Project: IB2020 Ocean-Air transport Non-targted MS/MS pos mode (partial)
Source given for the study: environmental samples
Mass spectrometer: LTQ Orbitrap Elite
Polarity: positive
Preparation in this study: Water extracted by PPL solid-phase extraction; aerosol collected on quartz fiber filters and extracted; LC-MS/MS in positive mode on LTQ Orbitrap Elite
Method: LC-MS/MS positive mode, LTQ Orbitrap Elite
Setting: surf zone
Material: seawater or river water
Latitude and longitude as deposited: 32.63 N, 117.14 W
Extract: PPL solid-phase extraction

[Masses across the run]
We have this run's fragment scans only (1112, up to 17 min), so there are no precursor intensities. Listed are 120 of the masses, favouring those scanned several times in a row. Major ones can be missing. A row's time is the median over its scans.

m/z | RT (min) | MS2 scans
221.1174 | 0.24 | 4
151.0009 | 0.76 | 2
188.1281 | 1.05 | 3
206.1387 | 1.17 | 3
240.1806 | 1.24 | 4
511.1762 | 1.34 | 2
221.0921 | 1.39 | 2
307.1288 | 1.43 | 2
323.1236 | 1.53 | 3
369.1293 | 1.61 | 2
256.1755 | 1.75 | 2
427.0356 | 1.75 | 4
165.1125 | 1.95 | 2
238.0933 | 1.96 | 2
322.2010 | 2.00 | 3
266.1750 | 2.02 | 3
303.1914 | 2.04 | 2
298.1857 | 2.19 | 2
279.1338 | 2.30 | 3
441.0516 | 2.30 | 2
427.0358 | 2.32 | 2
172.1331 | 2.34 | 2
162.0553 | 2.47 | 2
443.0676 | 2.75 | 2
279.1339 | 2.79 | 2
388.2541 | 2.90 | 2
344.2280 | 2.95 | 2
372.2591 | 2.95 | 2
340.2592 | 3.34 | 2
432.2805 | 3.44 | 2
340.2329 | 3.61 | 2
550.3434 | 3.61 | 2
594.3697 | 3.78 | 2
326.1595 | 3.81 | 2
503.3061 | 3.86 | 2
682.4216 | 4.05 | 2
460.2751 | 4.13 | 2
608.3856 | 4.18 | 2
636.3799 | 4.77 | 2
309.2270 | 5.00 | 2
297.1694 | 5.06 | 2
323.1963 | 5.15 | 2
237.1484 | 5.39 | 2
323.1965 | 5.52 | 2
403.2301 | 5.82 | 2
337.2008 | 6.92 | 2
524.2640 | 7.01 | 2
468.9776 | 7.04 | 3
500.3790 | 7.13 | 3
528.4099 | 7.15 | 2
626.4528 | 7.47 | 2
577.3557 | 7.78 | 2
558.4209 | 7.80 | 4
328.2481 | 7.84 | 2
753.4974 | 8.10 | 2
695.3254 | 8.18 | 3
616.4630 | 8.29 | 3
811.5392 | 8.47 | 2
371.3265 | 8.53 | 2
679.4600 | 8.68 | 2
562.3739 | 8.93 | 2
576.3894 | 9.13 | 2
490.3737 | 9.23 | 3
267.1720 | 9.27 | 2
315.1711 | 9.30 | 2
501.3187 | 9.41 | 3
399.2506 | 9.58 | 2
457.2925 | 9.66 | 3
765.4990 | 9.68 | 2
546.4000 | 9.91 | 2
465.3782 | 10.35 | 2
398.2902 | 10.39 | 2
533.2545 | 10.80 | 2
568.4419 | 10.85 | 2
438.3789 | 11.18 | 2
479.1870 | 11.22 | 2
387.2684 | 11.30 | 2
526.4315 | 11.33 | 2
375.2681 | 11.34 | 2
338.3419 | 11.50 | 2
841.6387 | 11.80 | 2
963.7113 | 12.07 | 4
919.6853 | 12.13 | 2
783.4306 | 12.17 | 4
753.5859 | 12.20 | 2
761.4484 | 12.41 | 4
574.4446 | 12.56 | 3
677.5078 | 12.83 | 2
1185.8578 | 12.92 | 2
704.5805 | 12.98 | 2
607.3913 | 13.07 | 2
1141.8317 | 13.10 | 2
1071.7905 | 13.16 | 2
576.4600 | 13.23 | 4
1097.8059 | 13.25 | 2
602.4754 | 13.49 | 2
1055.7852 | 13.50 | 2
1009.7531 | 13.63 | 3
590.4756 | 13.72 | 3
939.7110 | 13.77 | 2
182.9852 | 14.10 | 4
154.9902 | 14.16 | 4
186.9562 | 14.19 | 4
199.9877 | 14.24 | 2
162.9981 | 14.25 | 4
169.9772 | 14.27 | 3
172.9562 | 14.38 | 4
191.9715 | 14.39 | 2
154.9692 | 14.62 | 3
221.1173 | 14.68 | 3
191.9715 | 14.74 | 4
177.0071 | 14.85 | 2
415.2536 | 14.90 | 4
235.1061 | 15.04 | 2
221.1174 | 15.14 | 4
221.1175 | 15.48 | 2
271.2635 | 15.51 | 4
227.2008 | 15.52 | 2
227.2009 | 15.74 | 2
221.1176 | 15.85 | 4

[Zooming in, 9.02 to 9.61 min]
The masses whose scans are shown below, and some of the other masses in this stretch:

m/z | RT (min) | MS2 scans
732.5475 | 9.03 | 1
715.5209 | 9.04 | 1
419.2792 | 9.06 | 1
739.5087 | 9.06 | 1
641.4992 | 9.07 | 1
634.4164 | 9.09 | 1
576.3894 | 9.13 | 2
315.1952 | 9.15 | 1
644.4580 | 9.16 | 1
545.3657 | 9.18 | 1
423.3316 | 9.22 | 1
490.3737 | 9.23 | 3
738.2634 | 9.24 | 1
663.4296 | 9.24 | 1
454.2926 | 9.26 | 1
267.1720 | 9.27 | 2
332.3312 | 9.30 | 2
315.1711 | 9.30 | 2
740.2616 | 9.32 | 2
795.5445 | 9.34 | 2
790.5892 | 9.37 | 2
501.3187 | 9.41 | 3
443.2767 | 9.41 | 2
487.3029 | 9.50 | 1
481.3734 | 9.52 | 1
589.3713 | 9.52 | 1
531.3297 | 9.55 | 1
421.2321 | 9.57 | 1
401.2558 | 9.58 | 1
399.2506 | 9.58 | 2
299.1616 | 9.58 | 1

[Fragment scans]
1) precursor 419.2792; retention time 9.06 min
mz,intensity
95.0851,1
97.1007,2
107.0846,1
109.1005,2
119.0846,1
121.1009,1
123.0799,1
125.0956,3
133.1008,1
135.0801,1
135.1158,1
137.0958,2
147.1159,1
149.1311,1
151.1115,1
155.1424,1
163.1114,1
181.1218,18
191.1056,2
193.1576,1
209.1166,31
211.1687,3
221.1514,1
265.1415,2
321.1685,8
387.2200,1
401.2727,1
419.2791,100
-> Composition C25H39O5+; not identified further. Confidence 1.00. Likely class: Prenol lipids.
Assigned peaks:
95.0851 C7H11+
97.1007 C7H13+
109.1005 C8H13+
121.1009 C9H13+
125.0956 C8H13O+
133.1008 C10H13+
135.0801 C9H11O+
137.0958 C9H13O+
181.1218 C11H17O2+
191.1056 C12H15O2+
193.1576 C13H21O+
209.1166 C12H17O3+
211.1687 C13H23O2+
265.1415 C15H21O4+
321.1685 C18H25O5+ (loss of C7H14)
419.2791 C25H39O5+ (precursor)

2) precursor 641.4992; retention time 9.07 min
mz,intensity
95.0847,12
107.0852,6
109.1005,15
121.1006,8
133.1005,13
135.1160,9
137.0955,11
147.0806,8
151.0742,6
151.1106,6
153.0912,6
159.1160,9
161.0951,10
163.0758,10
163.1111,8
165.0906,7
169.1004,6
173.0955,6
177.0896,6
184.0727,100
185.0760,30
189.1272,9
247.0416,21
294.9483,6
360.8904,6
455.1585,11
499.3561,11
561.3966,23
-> Small ions: 169.1004 C13H13+, 165.0906 C10H13O2+, 163.1111 C11H15O+, 161.0951 C11H13O+, 159.1160 C12H15+, 137.0955 C9H13O+, 135.1160 C10H15+, 133.1005 C10H13+, 121.1006 C9H13+, 109.1005 C8H13+, 107.0852 C8H11+, 95.0847 C7H11+.

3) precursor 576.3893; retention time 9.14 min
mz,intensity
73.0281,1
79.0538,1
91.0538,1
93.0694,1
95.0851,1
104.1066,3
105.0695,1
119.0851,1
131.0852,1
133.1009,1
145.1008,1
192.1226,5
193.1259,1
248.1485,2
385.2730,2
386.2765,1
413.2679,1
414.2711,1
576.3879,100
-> Ion formula probably C33H54NO7+. Confidence 0.82.
Assigned peaks:
73.0281 C3H5O2+
79.0538 C6H7+
91.0538 C7H7+
93.0694 C7H9+
95.0851 C7H11+
104.1066 C5H14NO+
105.0695 C8H9+
119.0851 C9H11+
131.0852 C10H11+
133.1009 C10H13+
145.1008 C11H13+
192.1226 C8H18NO4+
248.1485 C11H22NO5+
385.2730 C25H37O3+
413.2679 C26H37O4+
576.3879 C33H54NO7+ (precursor)

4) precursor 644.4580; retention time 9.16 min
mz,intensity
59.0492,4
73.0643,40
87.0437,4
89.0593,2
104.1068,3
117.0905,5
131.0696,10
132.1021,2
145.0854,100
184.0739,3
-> C31H66NO12+; most likely C31H62O12 as [M+NH4]+. No structure assigned. Confidence 0.73.
Assigned peaks:
73.0643 C4H9O+
87.0437 C4H7O2+
117.0905 C6H13O2+
131.0696 C6H11O3+
145.0854 C7H13O3+

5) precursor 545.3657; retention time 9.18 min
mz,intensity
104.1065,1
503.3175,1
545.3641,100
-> Composition C27H54NaO9+; not identified further. Another ion of the same compound would help confirm this.

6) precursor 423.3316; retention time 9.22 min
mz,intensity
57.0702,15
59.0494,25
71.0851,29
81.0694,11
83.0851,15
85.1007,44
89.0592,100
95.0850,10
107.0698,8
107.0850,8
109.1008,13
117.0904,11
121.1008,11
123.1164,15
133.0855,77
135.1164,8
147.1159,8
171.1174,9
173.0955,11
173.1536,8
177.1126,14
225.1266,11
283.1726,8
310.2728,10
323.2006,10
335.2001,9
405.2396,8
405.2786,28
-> [M+H]+ of C22H46O7; a weak lead is CCCCCCCCCCOCCOCCOCCOCCOCCOCCO or something close to it. Confidence 0.50. Likely class: Organooxygen compounds. This scan alone may not settle the call.
Assigned peaks:
57.0702 C4H9+
59.0494 C3H7O+
71.0851 C5H11+
81.0694 C6H9+
83.0851 C6H11+
85.1007 C6H13+
89.0592 C4H9O2+
95.0850 C7H11+
107.0698 C4H11O3+
107.0850 C8H11+
109.1008 C8H13+
117.0904 C6H13O2+
121.1008 C9H13+
123.1164 C9H15+
133.0855 C6H13O3+
135.1164 C10H15+
147.1159 C11H15+
173.0955 C12H13O+
173.1536 C10H21O2+
Chance of each structure for C22H46O7 [M+H]+:
CCCCCCCCCCOCCOCCOCCOCCOCCOCCO 0.28
none of these 0.72

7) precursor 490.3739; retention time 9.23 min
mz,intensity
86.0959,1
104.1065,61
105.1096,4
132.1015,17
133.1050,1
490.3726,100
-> Likely LDGCC 16:0, CCCCCCCCCCCCCCCC(=O)OCC(O)COC(OCC[N+](C)(C)C)C(=O)[O-] or a close isomer (C26H51NO7, [M+H]+). Confidence 0.84.
Assigned peaks:
104.1065 C5H14NO+
132.1015 C6H14NO2+
490.3726 C26H52NO7+ (precursor)

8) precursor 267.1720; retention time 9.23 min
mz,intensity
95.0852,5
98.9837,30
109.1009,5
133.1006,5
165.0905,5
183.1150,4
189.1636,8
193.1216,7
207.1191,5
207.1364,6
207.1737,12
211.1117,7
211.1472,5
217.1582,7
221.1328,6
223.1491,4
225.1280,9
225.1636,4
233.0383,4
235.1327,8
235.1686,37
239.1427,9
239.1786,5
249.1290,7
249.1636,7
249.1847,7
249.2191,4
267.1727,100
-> Composition C12H28O4P+; not identified further. This scan alone may not settle the call.

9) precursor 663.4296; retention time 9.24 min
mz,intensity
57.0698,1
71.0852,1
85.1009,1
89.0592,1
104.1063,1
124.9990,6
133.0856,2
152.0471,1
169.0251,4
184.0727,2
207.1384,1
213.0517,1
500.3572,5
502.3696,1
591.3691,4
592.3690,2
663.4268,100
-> Ion formula probably C32H64NaO12+. Another ion of the same compound would help confirm this. Confidence 0.74.
Assigned peaks:
57.0698 C4H9+
71.0852 C5H11+
85.1009 C6H13+
89.0592 C4H9O2+
133.0856 C6H13O3+
591.3691 C28H56NaO11+ (loss of C4H8O)
663.4268 C32H64NaO12+ (precursor)

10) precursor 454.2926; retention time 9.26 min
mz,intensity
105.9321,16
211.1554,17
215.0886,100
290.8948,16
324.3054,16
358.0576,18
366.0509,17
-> Ion formula probably C21H45NO7P+. This scan alone may not settle the call.

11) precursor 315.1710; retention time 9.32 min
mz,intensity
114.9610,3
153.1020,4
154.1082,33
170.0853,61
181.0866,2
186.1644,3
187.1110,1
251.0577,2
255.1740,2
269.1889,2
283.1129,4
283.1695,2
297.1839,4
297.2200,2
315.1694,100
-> Small ions: 154.1082 C6H12N5+, 153.1020 C8H13N2O+.

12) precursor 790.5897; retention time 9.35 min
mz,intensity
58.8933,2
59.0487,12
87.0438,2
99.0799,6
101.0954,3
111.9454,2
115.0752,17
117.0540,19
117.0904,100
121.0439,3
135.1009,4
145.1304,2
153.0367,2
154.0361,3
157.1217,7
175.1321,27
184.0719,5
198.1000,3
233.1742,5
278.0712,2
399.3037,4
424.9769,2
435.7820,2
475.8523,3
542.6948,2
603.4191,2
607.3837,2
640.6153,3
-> Likely CC(O)COC(C)COC(C)COC(C)COC(C)COC(C)COC(C)COC(C)COC(C)COC(C)COC(C)COC(C)COC(C)CO (C39H80O14, [M+NH4]+). Confidence 0.72.
Assigned peaks:
59.0487 C3H7O+
99.0799 C6H11O+
115.0752 C6H11O2+
117.0540 C5H9O3+
117.0904 C6H13O2+
135.1009 C6H15O3+
157.1217 C9H17O2+
175.1321 C9H19O3+
233.1742 C12H25O4+
Chance of each structure for C39H80O14 [M+NH4]+:
CC(O)COC(C)COC(C)COC(C)COC(C)COC(C)COC(C)COC(C)COC(C)COC(C)COC(C)COC(C)COC(C)CO 0.72
none of these 0.28

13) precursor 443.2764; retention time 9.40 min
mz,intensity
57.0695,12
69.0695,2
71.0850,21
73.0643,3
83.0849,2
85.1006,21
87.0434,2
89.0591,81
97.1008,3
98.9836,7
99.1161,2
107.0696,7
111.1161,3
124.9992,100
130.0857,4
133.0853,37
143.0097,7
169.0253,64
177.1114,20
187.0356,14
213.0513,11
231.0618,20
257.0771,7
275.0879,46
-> [M+H]+ of C20H43O8P; a weak lead is CCCCCCCCCCCCOCCOCCOCCOCCOP(=O)(O)O or something close to it. Confidence 0.65. Likely class: Organic phosphoric acids and derivatives.
Assigned peaks:
57.0695 C4H9+
71.0850 C5H11+
85.1006 C6H13+
89.0591 C4H9O2+
98.9836 H4O4P+
107.0696 C4H11O3+
124.9992 C2H6O4P+
133.0853 C6H13O3+
143.0097 C2H8O5P+
169.0253 C4H10O5P+
177.1114 C8H17O4+
187.0356 C4H12O6P+
213.0513 C6H14O6P+
231.0618 C6H16O7P+
257.0771 C8H18O7P+
275.0879 C8H20O8P+

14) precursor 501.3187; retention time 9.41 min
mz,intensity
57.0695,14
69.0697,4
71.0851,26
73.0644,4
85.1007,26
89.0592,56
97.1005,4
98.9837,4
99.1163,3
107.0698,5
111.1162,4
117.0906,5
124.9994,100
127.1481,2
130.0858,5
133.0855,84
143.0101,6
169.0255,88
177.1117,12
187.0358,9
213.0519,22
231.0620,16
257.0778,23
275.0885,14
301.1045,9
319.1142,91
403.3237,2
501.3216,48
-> [M+H]+ of C23H49O9P; a weak lead is CCCCCCCCCCCCCOCCOCCOCCOCCOCCOP(=O)(O)O or something close to it. Confidence 0.51.
Assigned peaks:
57.0695 C4H9+
71.0851 C5H11+
85.1007 C6H13+
89.0592 C4H9O2+
107.0698 C4H11O3+
117.0906 C6H13O2+
124.9994 C2H6O4P+
133.0855 C6H13O3+
143.0101 C2H8O5P+
169.0255 C4H10O5P+
177.1117 C8H17O4+
187.0358 C4H12O6P+
213.0519 C6H14O6P+
231.0620 C6H16O7P+
257.0778 C8H18O7P+
275.0885 C8H20O8P+
319.1142 C10H24O9P+
501.3216 C23H50O9P+ (precursor)
Chance of each structure for C23H49O9P [M+H]+:
CCCCCCCCCCCCCOCCOCCOCCOCCOCCOP(=O)(O)O 0.21
none of these 0.79

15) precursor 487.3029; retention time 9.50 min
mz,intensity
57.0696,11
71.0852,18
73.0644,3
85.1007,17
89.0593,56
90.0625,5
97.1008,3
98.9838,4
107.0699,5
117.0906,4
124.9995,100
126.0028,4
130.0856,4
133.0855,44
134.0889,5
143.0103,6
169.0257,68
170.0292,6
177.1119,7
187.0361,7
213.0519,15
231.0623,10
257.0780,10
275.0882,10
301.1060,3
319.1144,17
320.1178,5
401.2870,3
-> [M+H]+ of C22H47O9P; a weak lead is CCCCCCCCCCCCOCCOCCOCCOCCOCCOP(=O)(O)O or something close to it. Confidence 0.66. Likely class: Organic phosphoric acids and derivatives.
Assigned peaks:
57.0696 C4H9+
71.0852 C5H11+
85.1007 C6H13+
89.0593 C4H9O2+
98.9838 H4O4P+
107.0699 C4H11O3+
117.0906 C6H13O2+
124.9995 C2H6O4P+
133.0855 C6H13O3+
143.0103 C2H8O5P+
169.0257 C4H10O5P+
177.1119 C8H17O4+
187.0361 C4H12O6P+
213.0519 C6H14O6P+
231.0623 C6H16O7P+
257.0780 C8H18O7P+
275.0882 C8H20O8P+
319.1144 C10H24O9P+

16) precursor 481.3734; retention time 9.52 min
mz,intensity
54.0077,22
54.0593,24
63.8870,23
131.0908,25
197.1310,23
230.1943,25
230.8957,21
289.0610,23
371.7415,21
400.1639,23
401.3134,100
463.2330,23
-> Ion formula probably C25H53O8+. This scan alone may not settle the call.

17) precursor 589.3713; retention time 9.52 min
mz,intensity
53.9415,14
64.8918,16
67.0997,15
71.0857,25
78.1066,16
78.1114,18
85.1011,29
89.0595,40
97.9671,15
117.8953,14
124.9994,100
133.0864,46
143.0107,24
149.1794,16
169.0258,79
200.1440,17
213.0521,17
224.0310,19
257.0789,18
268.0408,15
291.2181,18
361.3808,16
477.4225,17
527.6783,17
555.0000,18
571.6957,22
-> C27H58O11P+; most likely C27H57O11P as [M+H]+. No structure assigned. This scan alone may not settle the call. Confidence 0.74.
Assigned peaks:
71.0857 C5H11+
85.1011 C6H13+
89.0595 C4H9O2+
124.9994 C2H6O4P+
143.0107 C2H8O5P+
169.0258 C4H10O5P+
213.0521 C6H14O6P+
361.3808 C26H49+

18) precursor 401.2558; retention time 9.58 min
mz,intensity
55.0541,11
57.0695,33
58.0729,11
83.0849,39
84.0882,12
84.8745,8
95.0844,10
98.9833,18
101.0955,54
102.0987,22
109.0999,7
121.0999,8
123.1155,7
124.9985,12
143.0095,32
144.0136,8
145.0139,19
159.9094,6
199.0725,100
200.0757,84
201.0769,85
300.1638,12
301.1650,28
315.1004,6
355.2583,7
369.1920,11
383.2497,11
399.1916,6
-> Small ions: 101.0955 C6H13O+, 83.0849 C6H11+, 57.0695 C4H9+, 55.0541 C4H7+.

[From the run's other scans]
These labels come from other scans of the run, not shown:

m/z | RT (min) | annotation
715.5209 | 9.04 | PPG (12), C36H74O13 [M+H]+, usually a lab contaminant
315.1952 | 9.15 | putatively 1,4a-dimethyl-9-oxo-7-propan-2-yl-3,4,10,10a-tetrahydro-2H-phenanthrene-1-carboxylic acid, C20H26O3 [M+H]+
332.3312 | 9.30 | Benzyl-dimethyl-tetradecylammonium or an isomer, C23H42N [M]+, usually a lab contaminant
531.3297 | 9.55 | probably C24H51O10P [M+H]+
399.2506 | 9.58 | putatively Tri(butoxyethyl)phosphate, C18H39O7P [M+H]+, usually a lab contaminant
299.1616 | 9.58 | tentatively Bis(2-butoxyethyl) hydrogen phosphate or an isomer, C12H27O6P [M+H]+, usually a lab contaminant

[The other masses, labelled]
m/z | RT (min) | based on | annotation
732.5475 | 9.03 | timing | probably [M+NH4]+ of the molecule that gives 715.5209 (PPG (12)), usually a lab contaminant
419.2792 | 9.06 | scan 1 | C25H39O5+
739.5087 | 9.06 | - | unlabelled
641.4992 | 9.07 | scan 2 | unlabelled
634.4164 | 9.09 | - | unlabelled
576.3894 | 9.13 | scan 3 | tentatively C33H54NO7+
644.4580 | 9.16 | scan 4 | probably C31H62O12 [M+NH4]+
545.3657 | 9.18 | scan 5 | probably C27H54NaO9+
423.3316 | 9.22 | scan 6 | tentatively CCCCCCCCCCOCCOCCOCCOCCOCCOCCO or an isomer, C22H46O7 [M+H]+, usually a lab contaminant
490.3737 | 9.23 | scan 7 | likely LDGCC 16:0 or an isomer, C26H51NO7 [M+H]+
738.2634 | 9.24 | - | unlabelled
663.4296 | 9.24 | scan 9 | tentatively C32H64NaO12+
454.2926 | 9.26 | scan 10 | tentatively C21H45NO7P+
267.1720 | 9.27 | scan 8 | probably C12H28O4P+
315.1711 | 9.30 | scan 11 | unlabelled
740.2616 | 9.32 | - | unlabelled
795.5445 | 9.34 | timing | probably [M+Na]+ of the molecule that gives 790.5892 (C39H80O14), usually a lab contaminant
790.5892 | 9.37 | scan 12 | likely CC(O)COC(C)COC(C)COC(C)COC(C)COC(C)COC(C)COC(C)COC(C)COC(C)COC(C)COC(C)COC(C)CO, C39H80O14 [M+NH4]+, usually a lab contaminant
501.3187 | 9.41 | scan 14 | tentatively CCCCCCCCCCCCCOCCOCCOCCOCCOCCOP(=O)(O)O or an isomer, C23H49O9P [M+H]+, usually a lab contaminant
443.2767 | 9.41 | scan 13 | tentatively CCCCCCCCCCCCOCCOCCOCCOCCOP(=O)(O)O or an isomer, C20H43O8P [M+H]+, usually a lab contaminant
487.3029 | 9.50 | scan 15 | tentatively CCCCCCCCCCCCOCCOCCOCCOCCOCCOP(=O)(O)O or an isomer, C22H47O9P [M+H]+, usually a lab contaminant
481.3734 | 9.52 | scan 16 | tentatively C25H53O8+
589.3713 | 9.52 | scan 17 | probably C27H57O11P [M+H]+, in a PEG-type series, so probably a contaminant
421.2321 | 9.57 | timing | probably [M+Na]+ of the molecule that gives 399.2506 (putatively Tri(butoxyethyl)phosphate), usually a lab contaminant
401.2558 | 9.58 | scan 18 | unlabelled

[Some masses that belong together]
- At 9.04 min, 2 masses probably come from one molecule, PPG (12) (C36H74O13), usually a lab contaminant: 715.5209 [M+H]+ and 732.5475 [M+NH4]+.
- At 9.37 min, 2 masses probably come from one molecule, likely CC(O)COC(C)COC(C)COC(C)COC(C)COC(C)COC(C)COC(C)COC(C)COC(C)COC(C)COC(C)COC(C)CO (C39H80O14), usually a lab contaminant: 790.5892 [M+NH4]+ and 795.5445 [M+Na]+.
- At 9.58 min, 2 masses probably come from one molecule, putatively Tri(butoxyethyl)phosphate (C18H39O7P), usually a lab contaminant: 399.2506 [M+H]+ and 421.2321 [M+Na]+.